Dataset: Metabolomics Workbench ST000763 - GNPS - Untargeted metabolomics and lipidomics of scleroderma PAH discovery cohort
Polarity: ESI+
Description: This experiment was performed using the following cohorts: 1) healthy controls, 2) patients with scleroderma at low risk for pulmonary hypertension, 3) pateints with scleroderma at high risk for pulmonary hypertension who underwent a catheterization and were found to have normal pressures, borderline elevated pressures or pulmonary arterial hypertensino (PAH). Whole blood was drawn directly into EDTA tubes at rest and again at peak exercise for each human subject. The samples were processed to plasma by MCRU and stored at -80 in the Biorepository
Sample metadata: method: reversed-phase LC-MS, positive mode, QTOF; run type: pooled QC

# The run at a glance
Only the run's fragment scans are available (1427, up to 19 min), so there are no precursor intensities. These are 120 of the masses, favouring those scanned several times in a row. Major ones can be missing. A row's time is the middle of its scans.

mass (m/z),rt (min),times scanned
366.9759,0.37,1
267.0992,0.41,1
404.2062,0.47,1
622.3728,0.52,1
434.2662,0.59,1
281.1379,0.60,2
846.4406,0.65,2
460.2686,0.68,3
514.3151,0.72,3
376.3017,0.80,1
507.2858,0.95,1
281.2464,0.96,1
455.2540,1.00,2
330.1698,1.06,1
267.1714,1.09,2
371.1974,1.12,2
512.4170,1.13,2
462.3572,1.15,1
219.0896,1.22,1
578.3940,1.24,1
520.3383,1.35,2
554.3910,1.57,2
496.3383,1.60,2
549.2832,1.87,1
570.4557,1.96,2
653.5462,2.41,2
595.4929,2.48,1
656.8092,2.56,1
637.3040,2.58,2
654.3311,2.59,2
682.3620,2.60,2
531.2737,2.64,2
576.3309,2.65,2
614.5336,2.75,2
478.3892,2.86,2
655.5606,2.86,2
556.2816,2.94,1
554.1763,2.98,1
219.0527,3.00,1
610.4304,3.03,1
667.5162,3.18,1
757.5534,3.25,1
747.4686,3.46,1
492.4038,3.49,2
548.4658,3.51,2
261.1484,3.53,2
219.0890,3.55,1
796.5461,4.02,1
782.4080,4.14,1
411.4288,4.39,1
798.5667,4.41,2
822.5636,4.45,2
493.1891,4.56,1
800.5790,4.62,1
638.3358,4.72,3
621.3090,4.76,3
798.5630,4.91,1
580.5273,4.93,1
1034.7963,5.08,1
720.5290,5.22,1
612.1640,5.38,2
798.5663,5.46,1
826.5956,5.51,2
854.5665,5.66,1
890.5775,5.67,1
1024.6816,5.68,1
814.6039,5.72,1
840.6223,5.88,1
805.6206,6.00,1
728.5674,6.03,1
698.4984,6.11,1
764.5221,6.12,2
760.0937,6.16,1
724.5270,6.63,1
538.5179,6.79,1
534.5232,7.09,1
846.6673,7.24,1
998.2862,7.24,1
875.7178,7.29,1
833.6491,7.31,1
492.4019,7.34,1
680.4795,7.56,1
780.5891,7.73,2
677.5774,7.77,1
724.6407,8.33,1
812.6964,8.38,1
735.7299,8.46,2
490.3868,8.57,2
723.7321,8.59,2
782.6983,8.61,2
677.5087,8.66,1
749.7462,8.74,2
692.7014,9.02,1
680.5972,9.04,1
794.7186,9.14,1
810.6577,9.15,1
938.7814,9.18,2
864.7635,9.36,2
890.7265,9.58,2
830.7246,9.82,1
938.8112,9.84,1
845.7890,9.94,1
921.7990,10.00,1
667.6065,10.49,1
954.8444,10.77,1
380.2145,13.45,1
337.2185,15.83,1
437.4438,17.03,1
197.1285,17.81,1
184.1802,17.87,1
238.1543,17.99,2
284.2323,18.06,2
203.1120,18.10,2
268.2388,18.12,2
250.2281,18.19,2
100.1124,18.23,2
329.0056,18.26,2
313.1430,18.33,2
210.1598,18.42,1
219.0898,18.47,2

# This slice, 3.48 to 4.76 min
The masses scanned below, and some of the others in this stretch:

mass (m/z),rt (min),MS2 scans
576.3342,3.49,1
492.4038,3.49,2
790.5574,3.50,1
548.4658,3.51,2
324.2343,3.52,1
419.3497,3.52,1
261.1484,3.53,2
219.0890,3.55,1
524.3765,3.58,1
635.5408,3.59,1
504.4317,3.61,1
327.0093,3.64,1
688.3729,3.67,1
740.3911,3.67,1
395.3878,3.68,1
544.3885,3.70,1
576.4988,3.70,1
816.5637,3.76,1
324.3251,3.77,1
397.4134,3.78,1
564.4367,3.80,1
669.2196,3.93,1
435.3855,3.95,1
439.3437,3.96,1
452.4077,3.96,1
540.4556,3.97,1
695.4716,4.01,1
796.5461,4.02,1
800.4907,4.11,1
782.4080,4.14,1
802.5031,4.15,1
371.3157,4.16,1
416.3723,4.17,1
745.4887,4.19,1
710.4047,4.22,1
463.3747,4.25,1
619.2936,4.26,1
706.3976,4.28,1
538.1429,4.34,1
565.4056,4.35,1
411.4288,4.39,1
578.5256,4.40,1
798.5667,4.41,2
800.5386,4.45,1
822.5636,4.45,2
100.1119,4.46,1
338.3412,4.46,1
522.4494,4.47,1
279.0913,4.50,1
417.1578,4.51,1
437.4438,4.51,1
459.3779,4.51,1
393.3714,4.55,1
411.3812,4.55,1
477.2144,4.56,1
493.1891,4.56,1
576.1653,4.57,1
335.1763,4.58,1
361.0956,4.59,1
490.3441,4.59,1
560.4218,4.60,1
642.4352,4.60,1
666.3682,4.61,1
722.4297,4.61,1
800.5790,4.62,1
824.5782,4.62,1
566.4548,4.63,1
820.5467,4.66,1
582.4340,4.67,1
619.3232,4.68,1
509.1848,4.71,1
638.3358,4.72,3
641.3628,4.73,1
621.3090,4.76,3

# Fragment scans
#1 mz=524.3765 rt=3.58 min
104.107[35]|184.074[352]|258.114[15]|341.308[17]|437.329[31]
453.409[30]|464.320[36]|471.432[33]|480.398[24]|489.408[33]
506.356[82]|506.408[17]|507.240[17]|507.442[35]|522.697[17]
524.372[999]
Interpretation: Tentative formulas, best first: C26H54NO9+, score 0.10. Fragments with one fitting formula: 104.107 C5H14NO+.

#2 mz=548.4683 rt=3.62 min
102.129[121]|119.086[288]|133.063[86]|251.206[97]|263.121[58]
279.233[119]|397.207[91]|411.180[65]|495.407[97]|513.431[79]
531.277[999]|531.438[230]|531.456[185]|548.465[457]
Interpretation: Fragments with one fitting formula: 119.086 C9H11+, 102.129 C6H16N+.

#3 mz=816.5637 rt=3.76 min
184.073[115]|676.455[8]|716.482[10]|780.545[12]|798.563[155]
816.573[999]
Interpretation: Best ion formula, uncertain: C44H81NO10P+. The selected precursor is its M+2 isotope peak.

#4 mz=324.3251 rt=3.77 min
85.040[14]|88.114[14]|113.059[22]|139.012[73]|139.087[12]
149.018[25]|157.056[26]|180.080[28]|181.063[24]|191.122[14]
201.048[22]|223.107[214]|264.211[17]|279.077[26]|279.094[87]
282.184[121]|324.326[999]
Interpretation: Fragments with one fitting formula: 85.040 C3H5N2O+.

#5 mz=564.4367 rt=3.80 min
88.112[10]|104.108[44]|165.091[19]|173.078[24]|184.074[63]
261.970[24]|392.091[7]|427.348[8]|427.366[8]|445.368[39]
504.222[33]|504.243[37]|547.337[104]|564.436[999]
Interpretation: Best ion formula, uncertain: C30H63NO6P+.

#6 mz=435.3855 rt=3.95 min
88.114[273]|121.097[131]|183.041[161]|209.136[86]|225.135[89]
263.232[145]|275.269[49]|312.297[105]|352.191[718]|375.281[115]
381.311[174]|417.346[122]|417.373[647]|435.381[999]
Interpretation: Best ion formula, uncertain: C28H51O3+. This scan alone may not settle the call.

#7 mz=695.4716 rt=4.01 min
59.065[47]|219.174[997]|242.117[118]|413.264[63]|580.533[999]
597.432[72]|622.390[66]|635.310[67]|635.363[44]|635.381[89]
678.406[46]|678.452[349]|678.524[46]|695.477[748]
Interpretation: Best ion formula, uncertain: C40H63N4O6+. Confidence 0.67.
Annotated peaks:
  219.174: C15H23O+
  242.117: C15H16NO2+
  413.264: C21H37N2O6+
  622.390: C36H52N3O6+ loss of C4H11N
  678.452: C40H60N3O6+ loss of NH3
  695.477: precursor

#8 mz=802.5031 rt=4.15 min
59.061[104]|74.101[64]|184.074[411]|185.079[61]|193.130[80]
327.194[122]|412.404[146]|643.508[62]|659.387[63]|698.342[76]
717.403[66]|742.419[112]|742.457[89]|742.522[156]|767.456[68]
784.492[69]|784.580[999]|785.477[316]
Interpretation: Losses from the precursor: NH3 to 785.477. Fragments with one fitting formula: 59.061 C2H7N2+.

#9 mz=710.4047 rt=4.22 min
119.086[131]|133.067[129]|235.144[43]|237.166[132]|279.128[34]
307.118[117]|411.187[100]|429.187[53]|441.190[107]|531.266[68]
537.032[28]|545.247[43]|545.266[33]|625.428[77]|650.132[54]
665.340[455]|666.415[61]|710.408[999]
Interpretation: Losses from the precursor: CO2 to 666.415. Fragments with one fitting formula: 119.086 C9H11+.

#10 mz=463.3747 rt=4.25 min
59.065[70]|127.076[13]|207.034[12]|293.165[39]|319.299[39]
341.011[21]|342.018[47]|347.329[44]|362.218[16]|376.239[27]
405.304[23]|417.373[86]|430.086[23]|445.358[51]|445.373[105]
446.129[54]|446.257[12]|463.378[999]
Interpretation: Best ion formula, uncertain: C29H51O4+. This scan alone may not settle the call.

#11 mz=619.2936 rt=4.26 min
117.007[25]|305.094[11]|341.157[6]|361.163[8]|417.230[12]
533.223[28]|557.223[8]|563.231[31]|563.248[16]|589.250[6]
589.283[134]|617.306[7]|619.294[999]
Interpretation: Losses from the precursor: CH2O to 589.283, C4H8 to 563.231.

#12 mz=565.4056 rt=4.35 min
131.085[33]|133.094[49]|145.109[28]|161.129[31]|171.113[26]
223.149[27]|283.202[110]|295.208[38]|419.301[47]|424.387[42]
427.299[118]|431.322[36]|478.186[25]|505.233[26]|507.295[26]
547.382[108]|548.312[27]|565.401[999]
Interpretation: Losses from the precursor: C2H8NO4P to 424.387.

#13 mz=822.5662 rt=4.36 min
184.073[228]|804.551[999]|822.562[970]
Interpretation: Likely the lipid PC 38:6;O (C46H80NO9P, [M+H]+). Confidence 0.83.
Annotated peaks:
  184.073: C5H15NO4P+
  804.551: C46H79NO8P+ loss of H2O
  822.562: precursor

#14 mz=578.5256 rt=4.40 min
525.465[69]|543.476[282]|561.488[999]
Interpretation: Tentative formulas, best first: C35H68N3O3+, score 0.25.

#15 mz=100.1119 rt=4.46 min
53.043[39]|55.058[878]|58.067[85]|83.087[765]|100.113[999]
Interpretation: The ion is C6H14N+. This scan alone may not settle the call.

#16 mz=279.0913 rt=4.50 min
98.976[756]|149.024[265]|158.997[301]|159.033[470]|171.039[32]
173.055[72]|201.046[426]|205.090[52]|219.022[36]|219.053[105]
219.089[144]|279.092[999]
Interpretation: Reads as metal adduct ion. Confidence 0.56.

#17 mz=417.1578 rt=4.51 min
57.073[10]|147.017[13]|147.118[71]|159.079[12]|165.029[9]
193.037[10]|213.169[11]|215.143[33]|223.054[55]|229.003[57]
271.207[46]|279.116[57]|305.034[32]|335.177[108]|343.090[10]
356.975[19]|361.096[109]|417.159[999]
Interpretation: [M+H]+ of C19H30O6P2, probably CC(C)(C)c1ccc(OP2OCC3(COP(O)OC3)CO2)c(C(C)(C)C)c1. Confidence 0.78.
Annotated peaks:
  147.118: C11H15+
  215.143: C15H19O+
  229.003: C5H11O6P2+ from *OP1OCC2(COP(O)OC2)CO1
  279.116: C15H20O3P+ loss of C4H11O3P
  305.034: C11H15O6P2+ loss of C8H16
  335.177: C19H28O3P+ loss of H3O3P
  361.096: C15H23O6P2+ loss of C4H8
  417.159: precursor
Ranked candidates for C19H30O6P2 [M+H]+:
  CC(C)(C)c1ccc(OP2OCC3(COP(O)OC3)CO2)c(C(C)(C)C)c1: 78%
  none of these: 22%

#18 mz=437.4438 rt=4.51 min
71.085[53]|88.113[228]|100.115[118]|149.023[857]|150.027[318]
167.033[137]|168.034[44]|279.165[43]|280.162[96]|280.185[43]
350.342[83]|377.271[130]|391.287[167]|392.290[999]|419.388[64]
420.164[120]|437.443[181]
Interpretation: Best ion formula, uncertain: C28H57N2O+. This scan alone may not settle the call.

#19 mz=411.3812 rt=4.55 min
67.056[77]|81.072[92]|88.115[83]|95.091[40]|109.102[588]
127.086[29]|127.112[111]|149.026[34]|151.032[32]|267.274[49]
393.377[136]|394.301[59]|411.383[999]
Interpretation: Best ion formula, uncertain: C26H51O3+. This scan alone may not settle the call. Confidence 0.78.
Annotated peaks:
  109.102: C8H13+
  127.112: C8H15O+
  411.383: precursor
Ranked candidates for C26H50O3 [M+H]+:
  4-(oxolan-2-yl)butan-2-yl octadecanoate, CCCCCCCCCCCCCCCCCC(=O)OC(C)CCC1CCCO1: 9%
  octyl (Z,12R)-12-hydroxyoctadec-9-enoate, CCCCCCCCOC(=O)CCCCCCCC=CCC(O)CCCCCC: 6%
  none of these: 85%

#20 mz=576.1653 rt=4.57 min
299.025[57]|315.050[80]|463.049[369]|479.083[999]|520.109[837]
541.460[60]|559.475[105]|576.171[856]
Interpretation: Tentative formulas, best first: C25H31NNaO13+, score 0.18.

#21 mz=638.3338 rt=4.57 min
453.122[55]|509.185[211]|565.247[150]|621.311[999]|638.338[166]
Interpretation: Best ion formula, uncertain: C33H54NO7P2+. Confidence 0.59.
Annotated peaks:
  453.122: C21H27O7P2+ loss of C12H27N
  509.185: C25H35O7P2+ loss of C8H19N
  565.247: C29H43O7P2+ loss of C4H11N
  621.311: C33H51O7P2+ loss of NH3
  638.338: precursor
Ranked candidates for C33H50O7P2 [M+NH4]+:
  CC(C)(C)c1ccc(OP2OCC3(CO2)COP(=O)(Oc2ccc(C(C)(C)C)cc2C(C)(C)C)OC3)c(C(C)(C)C)c1: 39%
  none of these: 61%

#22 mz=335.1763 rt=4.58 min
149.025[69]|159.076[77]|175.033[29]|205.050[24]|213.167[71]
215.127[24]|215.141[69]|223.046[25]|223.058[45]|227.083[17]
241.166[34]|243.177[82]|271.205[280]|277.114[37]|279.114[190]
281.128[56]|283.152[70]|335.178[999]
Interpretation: Best ion formula, uncertain: C19H28O3P+. May be an in-source fragment.

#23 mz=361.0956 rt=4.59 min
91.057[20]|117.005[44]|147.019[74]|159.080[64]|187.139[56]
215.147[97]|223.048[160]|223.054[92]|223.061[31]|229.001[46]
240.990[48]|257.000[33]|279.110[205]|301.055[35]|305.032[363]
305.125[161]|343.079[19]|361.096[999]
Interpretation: Best ion formula, uncertain: C15H23O6P2+. May be an in-source fragment.

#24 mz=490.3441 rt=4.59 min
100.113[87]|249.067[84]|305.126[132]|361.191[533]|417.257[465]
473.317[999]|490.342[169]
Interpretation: Best ion formula, uncertain: C29H49NO3P+. Confidence 0.64.
Annotated peaks:
  249.067: C13H14O3P+
  361.191: C21H30O3P+ loss of C8H19N
  417.257: C25H38O3P+ loss of C4H11N
  473.317: C29H46O3P+ loss of NH3
  490.342: precursor

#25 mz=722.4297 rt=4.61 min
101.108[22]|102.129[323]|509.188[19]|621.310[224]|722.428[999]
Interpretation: Fragments with one fitting formula: 102.129 C6H16N+, 101.108 C5H13N2+.

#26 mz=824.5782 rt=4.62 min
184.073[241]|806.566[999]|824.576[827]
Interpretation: Best ion formula, uncertain: C46H83NO9P+. Confidence 0.59.
Annotated peaks:
  184.073: C5H15NO4P+
  806.566: C46H81NO8P+ loss of H2O
  824.576: precursor

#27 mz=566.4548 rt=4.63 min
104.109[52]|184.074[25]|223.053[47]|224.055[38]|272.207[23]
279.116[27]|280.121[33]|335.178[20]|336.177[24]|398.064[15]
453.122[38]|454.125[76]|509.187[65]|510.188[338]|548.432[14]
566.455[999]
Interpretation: Best ion formula, uncertain: C30H65NO6P+.

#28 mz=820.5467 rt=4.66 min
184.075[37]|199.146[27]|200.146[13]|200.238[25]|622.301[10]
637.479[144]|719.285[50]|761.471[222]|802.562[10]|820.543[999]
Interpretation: C44H80NNaO9P+; most likely C44H80NO9P as [M+Na]+. No structure assigned. Confidence 0.88. Class: Glycerophospholipids.
Annotated peaks:
  200.238: C13H30N+
  761.471: C41H71NaO9P+ loss of C3H9N
  820.543: precursor

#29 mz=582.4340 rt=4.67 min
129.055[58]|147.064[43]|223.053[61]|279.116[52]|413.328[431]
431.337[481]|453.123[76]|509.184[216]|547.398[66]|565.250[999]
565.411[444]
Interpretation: Losses from the precursor: NH3 to 565.411. Fragments with one fitting formula: 129.055 C6H9O3+.

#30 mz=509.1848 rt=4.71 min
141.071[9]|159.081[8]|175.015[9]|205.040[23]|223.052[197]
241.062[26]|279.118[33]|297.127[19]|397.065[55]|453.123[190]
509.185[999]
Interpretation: Reads as metal adduct ion. Confidence 0.66.

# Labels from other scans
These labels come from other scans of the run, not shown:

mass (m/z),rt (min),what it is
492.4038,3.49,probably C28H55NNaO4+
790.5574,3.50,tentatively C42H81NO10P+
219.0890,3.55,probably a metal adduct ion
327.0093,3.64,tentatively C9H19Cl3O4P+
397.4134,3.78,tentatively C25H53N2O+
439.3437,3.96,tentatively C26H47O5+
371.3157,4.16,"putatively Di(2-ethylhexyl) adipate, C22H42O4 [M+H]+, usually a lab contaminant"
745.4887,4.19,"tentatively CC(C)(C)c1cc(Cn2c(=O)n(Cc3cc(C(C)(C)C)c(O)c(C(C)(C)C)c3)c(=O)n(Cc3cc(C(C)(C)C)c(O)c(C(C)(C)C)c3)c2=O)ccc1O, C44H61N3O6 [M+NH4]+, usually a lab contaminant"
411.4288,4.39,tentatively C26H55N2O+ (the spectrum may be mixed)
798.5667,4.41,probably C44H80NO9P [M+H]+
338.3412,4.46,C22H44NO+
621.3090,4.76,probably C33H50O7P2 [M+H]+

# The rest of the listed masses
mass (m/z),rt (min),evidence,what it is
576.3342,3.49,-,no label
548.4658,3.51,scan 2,no label
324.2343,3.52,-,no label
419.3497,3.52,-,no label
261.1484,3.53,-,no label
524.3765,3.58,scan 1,no label
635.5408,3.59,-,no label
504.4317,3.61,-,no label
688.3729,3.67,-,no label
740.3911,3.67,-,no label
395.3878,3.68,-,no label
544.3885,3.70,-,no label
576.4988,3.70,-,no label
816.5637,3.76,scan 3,perhaps an isotope peak of C44H81NO10P+
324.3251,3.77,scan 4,no label
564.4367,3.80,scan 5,tentatively C30H63NO6P+
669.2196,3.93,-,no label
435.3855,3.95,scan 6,tentatively C28H51O3+
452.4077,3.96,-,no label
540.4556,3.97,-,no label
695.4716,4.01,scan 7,tentatively C40H63N4O6+
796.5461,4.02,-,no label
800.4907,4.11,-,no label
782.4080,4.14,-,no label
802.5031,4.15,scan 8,no label
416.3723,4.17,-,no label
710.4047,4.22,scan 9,no label
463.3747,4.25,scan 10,tentatively C29H51O4+
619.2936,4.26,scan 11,no label
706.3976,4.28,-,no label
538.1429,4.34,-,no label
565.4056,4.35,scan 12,no label
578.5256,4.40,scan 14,no label
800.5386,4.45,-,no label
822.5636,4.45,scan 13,"likely PC 38:6;O, C46H80NO9P [M+H]+"
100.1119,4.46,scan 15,probably C6H14N+
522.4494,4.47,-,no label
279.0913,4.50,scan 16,probably a metal adduct ion
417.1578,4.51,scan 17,"likely CC(C)(C)c1ccc(OP2OCC3(COP(O)OC3)CO2)c(C(C)(C)C)c1, C19H30O6P2 [M+H]+, usually a lab contaminant"
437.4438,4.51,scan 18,tentatively C28H57N2O+
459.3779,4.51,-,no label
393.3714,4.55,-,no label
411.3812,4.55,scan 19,tentatively C26H51O3+
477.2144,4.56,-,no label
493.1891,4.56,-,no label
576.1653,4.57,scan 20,no label
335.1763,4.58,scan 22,tentatively C19H28O3P+
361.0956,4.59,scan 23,tentatively C15H23O6P2+
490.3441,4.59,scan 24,tentatively C29H49NO3P+
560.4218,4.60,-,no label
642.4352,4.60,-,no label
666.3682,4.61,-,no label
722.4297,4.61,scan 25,no label
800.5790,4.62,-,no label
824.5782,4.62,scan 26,tentatively C46H83NO9P+
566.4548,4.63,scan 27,tentatively C30H65NO6P+
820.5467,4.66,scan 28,probably C44H80NO9P [M+Na]+
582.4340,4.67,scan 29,no label
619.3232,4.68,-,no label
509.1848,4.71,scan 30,probably a metal adduct ion
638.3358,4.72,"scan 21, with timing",probably [M+NH4]+ of the molecule that gives 621.3090 (C33H50O7P2)
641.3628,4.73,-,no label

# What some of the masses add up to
- At 4.76 min, 2 masses probably come from one molecule, C33H50O7P2: 621.3090 [M+H]+ and 638.3358 [M+NH4]+.